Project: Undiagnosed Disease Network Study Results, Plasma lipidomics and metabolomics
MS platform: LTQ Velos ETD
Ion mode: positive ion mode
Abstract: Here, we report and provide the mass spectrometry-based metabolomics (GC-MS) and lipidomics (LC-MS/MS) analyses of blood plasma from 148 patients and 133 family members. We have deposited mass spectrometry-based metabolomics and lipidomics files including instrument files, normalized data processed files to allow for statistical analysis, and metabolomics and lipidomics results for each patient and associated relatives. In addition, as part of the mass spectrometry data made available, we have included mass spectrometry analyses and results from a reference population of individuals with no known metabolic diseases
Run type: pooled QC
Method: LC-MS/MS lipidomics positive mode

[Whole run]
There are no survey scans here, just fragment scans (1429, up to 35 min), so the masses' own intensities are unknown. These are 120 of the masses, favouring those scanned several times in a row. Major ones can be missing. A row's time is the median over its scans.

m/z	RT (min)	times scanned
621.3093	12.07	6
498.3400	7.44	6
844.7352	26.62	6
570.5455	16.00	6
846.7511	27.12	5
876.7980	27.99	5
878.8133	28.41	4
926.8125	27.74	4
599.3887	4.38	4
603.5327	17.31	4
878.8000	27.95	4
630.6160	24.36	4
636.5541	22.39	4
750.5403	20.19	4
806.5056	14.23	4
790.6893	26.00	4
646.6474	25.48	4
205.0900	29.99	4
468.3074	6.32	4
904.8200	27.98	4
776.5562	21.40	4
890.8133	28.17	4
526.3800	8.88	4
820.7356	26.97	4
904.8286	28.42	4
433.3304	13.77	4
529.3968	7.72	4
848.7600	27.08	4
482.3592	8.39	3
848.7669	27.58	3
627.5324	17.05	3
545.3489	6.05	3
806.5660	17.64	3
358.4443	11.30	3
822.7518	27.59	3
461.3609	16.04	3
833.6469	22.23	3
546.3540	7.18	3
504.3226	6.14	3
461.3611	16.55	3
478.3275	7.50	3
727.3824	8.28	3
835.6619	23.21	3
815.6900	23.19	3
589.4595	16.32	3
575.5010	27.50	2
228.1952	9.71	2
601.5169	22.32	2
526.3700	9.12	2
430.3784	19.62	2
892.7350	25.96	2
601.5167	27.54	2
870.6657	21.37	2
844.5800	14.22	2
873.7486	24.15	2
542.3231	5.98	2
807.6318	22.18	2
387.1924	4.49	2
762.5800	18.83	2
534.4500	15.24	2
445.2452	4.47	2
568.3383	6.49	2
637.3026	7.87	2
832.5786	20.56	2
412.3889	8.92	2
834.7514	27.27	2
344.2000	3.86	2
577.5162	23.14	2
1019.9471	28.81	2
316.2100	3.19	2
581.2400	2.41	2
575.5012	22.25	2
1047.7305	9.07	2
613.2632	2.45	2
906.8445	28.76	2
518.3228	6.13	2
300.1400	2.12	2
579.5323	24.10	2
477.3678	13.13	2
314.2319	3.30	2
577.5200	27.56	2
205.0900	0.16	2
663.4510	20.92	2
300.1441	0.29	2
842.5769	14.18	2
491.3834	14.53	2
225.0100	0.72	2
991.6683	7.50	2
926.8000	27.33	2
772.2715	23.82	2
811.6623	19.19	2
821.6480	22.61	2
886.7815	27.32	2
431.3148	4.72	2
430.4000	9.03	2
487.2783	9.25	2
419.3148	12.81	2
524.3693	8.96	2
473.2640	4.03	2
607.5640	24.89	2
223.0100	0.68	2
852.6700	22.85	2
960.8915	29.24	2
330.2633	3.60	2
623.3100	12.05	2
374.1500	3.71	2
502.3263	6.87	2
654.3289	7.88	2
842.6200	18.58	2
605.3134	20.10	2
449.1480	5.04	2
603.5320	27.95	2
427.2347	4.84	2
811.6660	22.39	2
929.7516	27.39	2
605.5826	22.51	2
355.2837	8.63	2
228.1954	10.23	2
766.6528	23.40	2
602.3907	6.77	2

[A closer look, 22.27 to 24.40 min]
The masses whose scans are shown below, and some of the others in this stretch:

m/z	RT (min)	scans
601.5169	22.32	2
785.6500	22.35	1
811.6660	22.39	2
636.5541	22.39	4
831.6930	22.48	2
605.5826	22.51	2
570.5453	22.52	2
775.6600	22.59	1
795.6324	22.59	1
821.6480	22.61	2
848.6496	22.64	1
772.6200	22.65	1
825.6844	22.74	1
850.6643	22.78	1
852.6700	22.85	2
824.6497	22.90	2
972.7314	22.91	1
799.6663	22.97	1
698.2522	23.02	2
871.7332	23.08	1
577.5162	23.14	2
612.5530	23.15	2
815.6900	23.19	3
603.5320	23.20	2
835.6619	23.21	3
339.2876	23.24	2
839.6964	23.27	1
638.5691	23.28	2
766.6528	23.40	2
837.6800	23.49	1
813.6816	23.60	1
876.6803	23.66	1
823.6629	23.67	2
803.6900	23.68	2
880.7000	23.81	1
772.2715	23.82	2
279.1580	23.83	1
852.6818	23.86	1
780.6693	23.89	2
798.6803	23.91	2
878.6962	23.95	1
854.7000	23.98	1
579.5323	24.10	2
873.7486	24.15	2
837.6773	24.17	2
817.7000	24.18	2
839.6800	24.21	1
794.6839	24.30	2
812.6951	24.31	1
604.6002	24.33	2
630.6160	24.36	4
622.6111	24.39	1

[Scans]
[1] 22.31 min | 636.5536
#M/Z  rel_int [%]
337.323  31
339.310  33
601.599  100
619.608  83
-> Ion formula probably C39H74NO5+. A better scan would help confirm this. Much of the strong signal is not assigned to this ion.

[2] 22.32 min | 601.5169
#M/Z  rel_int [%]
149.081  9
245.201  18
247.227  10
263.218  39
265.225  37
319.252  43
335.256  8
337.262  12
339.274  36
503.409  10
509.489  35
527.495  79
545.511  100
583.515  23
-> Ion formula probably C39H69O4+. A better scan would help confirm this. Much of the strong signal is not assigned to this ion.

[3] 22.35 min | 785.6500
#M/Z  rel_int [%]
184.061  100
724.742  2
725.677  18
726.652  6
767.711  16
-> Ion formula probably C45H90N2O6P+. A better scan would help confirm this.

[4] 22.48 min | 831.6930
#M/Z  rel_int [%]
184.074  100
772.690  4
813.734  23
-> Ion formula probably C47H96N2O7P+. (p = 0.72)

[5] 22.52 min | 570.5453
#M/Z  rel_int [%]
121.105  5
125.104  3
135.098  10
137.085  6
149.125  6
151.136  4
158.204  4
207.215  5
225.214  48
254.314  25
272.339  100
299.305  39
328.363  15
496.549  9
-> Ion formula probably C35H72NO4+. A better scan would help confirm this. Much of the strong signal is not assigned to this ion.

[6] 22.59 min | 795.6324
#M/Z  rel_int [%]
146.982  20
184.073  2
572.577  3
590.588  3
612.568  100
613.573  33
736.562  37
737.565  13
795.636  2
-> Mass differences fit C3H9N to 736.562. Fragment formulas: 736.562 C41H80NNaO6P+, 146.982 C2H5NaO4P+. Ion C44H89N2NaO6P+, likely [M+Na]+ of C44H89N2O6P; structure open. (p = 0.78) Class: Sphingolipids.

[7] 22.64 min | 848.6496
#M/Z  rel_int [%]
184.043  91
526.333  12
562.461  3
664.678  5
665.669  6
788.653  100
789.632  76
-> Ion formula probably C50H91NO7P+. A better scan would help confirm this.

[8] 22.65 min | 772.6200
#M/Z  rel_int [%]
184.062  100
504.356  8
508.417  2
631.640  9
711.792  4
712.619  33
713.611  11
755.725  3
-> Ion formula probably C44H87NO7P+. A better scan would help confirm this. Much of the strong signal is not assigned to this ion.

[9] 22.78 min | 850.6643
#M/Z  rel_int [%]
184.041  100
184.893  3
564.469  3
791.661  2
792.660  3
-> Ion formula C50H93NO7P+; adduct and structure open. A better scan would help confirm this. Much of the strong signal is not assigned to this ion.

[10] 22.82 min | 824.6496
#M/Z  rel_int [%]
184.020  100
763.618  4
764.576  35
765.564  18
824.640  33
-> Ion formula probably C48H91NO7P+. A better scan would help confirm this. Much of the strong signal is not assigned to this ion.

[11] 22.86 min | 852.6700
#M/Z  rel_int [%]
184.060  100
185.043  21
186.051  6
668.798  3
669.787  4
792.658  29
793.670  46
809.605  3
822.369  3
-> Ion formula probably C50H93NO7P+. What was isolated is the M+2 isotope of that ion. (p = 0.59)

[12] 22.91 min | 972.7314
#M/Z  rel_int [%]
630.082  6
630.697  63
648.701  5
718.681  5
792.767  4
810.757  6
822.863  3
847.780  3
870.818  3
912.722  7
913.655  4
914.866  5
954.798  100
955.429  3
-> Ion formula probably C54H102NO13+. A better scan would help confirm this.

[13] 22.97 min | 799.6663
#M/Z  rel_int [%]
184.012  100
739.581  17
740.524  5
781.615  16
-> Ion formula probably C46H92N2O6P+. A better scan would help confirm this.

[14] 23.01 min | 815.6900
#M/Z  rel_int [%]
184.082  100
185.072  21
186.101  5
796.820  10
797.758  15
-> Ion formula probably C47H94N2O6P+. What was isolated is the M+2 isotope of that ion.

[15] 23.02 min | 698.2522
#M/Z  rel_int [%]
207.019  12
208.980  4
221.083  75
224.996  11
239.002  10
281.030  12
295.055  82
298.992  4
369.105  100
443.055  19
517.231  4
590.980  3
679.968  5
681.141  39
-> Reads as siloxane background ion. A better scan would help confirm this. (p = 0.93)

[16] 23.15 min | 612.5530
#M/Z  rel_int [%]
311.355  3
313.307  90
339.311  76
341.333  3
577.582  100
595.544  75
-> Ion formula probably C37H74NO5+. A better scan would help confirm this.

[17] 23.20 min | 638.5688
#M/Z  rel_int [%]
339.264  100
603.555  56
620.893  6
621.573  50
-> Ion formula C39H76NO5+; adduct and structure open. A better scan would help confirm this.

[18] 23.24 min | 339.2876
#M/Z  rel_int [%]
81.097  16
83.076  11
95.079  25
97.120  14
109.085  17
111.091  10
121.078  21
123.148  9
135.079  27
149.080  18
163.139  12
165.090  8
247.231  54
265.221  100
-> Ion formula C21H39O3+; adduct and structure open. A better scan would help confirm this. Much of the strong signal is not assigned to this ion.

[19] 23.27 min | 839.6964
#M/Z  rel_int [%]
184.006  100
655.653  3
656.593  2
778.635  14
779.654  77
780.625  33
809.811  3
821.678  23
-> Mass differences fit C3H9N to 780.625. Ion formula probably C49H96N2O6P+. A better scan would help confirm this. (p = 0.79)

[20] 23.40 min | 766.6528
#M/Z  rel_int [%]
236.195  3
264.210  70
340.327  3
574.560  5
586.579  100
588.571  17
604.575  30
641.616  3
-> Ion C46H88NO7+, likely [M+H-H2O]+ of C46H89NO8; structure open. A better scan would help confirm this. (p = 0.92)

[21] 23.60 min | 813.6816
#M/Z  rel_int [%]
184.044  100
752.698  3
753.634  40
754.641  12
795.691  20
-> Ion C47H94N2O6P+, likely [M+H]+ of C47H93N2O6P; structure open. (p = 0.79) Class: Sphingolipids.

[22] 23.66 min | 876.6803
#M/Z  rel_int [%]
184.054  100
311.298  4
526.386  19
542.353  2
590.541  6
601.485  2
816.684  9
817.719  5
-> Ion formula probably C52H95NO7P+. A better scan would help confirm this. Much of the strong signal is not assigned to this ion.

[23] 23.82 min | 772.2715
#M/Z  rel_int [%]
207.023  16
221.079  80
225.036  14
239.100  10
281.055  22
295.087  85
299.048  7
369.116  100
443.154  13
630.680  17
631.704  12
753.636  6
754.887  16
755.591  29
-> Reads as siloxane background ion. A better scan would help confirm this. (p = 0.93)

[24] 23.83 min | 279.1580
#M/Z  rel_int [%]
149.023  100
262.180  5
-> Ion C16H23O4+, likely [M+H]+ of C16H22O4; structure open. (p = 0.80). Class: Benzene and substituted derivatives.
Possible structures for C16H22O4 [M+H]+ (probability): Dibutyl phthalate, CCCCOC(=O)c1ccccc1C(=O)OCCCC, p=0.27; Octyl hydrogen phthalate, CCCCCCCCOC(=O)c1ccccc1C(=O)O, p=0.07; Diisobutyl phthalate, CC(C)COC(=O)c1ccccc1C(=O)OCC(C)C, p=0.07; none of these, p=0.59

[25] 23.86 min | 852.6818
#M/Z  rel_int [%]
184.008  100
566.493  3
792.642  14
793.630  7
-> Ion formula probably C50H95NO7P+. A better scan would help confirm this. (p = 0.79)

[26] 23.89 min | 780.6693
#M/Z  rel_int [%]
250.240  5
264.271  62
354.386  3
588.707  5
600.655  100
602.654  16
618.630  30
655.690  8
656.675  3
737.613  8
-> Likely the lipid HexCer 41:1;O2 (C47H91NO8, [M+H-H2O]+). (p = 0.88)

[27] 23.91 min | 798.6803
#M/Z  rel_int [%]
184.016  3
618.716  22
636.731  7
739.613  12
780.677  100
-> Ion formula probably C47H92NO8+.

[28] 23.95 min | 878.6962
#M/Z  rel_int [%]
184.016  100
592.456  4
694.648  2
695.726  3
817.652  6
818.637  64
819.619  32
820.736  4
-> Likely the lipid PC O-44:5 (C52H96NO7P, [M+H]+). A better scan would help confirm this. (p = 0.73)

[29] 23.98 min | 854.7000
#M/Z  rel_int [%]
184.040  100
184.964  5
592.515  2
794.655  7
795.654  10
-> Ion formula probably C50H97NO7P+. A better scan would help confirm this. (p = 0.56)

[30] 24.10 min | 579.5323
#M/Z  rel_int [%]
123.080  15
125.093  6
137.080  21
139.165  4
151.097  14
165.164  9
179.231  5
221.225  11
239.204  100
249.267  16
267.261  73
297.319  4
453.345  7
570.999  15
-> Ion formula C37H71O4+; adduct and structure open. A better scan would help confirm this.

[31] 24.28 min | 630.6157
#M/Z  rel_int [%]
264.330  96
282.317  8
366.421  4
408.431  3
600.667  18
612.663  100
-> Ion formula probably C42H80NO2+. This ion alone may not settle the call. Much of the strong signal is not assigned to this ion.

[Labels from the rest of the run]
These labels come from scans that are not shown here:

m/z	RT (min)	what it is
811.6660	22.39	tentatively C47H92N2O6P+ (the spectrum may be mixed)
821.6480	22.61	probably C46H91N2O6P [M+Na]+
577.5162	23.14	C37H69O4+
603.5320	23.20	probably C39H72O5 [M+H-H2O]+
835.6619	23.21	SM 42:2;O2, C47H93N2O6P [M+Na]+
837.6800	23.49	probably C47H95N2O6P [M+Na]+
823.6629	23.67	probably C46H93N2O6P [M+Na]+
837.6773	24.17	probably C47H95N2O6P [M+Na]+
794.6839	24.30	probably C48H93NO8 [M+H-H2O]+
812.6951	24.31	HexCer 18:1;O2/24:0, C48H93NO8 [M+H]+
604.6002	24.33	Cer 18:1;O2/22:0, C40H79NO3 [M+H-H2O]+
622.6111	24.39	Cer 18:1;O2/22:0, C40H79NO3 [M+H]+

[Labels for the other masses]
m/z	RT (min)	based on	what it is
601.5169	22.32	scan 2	tentatively C39H69O4+ (the spectrum may be mixed)
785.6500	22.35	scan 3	tentatively C45H90N2O6P+
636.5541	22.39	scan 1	tentatively C39H74NO5+ (the spectrum may be mixed)
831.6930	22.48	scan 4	tentatively C47H96N2O7P+
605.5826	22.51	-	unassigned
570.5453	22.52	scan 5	tentatively C35H72NO4+ (the spectrum may be mixed)
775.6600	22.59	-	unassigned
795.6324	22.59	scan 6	probably C44H89N2O6P [M+Na]+
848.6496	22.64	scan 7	tentatively C50H91NO7P+
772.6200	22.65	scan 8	tentatively C44H87NO7P+ (the spectrum may be mixed)
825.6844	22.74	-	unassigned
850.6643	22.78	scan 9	probably C50H93NO7P+ (the spectrum may be mixed)
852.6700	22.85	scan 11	perhaps an isotope peak of C50H93NO7P+
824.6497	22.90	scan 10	tentatively C48H91NO7P+ (the spectrum may be mixed)
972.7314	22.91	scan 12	tentatively C54H102NO13+
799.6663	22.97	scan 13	tentatively C46H92N2O6P+
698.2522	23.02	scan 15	probably a siloxane background ion
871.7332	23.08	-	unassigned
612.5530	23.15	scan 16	tentatively C37H74NO5+
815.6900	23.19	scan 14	perhaps an isotope peak of C47H94N2O6P+
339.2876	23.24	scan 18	probably C21H39O3+ (the spectrum may be mixed)
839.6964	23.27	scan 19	tentatively C49H96N2O6P+
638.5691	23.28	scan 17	probably C39H76NO5+
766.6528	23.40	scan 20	probably C46H89NO8 [M+H-H2O]+
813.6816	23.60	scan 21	probably C47H93N2O6P [M+H]+
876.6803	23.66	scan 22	tentatively C52H95NO7P+ (the spectrum may be mixed)
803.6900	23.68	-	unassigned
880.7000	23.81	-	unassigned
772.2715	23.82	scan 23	probably a siloxane background ion
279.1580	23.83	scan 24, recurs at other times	probably C16H22O4 [M+H]+ (perhaps background, or a peak's tail)
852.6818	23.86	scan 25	tentatively C50H95NO7P+
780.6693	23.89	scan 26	likely HexCer 41:1;O2, C47H91NO8 [M+H-H2O]+
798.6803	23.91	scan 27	tentatively C47H92NO8+
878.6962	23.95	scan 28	likely PC O-44:5, C52H96NO7P [M+H]+
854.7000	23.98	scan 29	tentatively C50H97NO7P+
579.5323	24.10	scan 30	probably C37H71O4+
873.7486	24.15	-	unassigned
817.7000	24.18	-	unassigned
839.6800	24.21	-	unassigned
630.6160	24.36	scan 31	tentatively C42H80NO2+ (the spectrum may be mixed)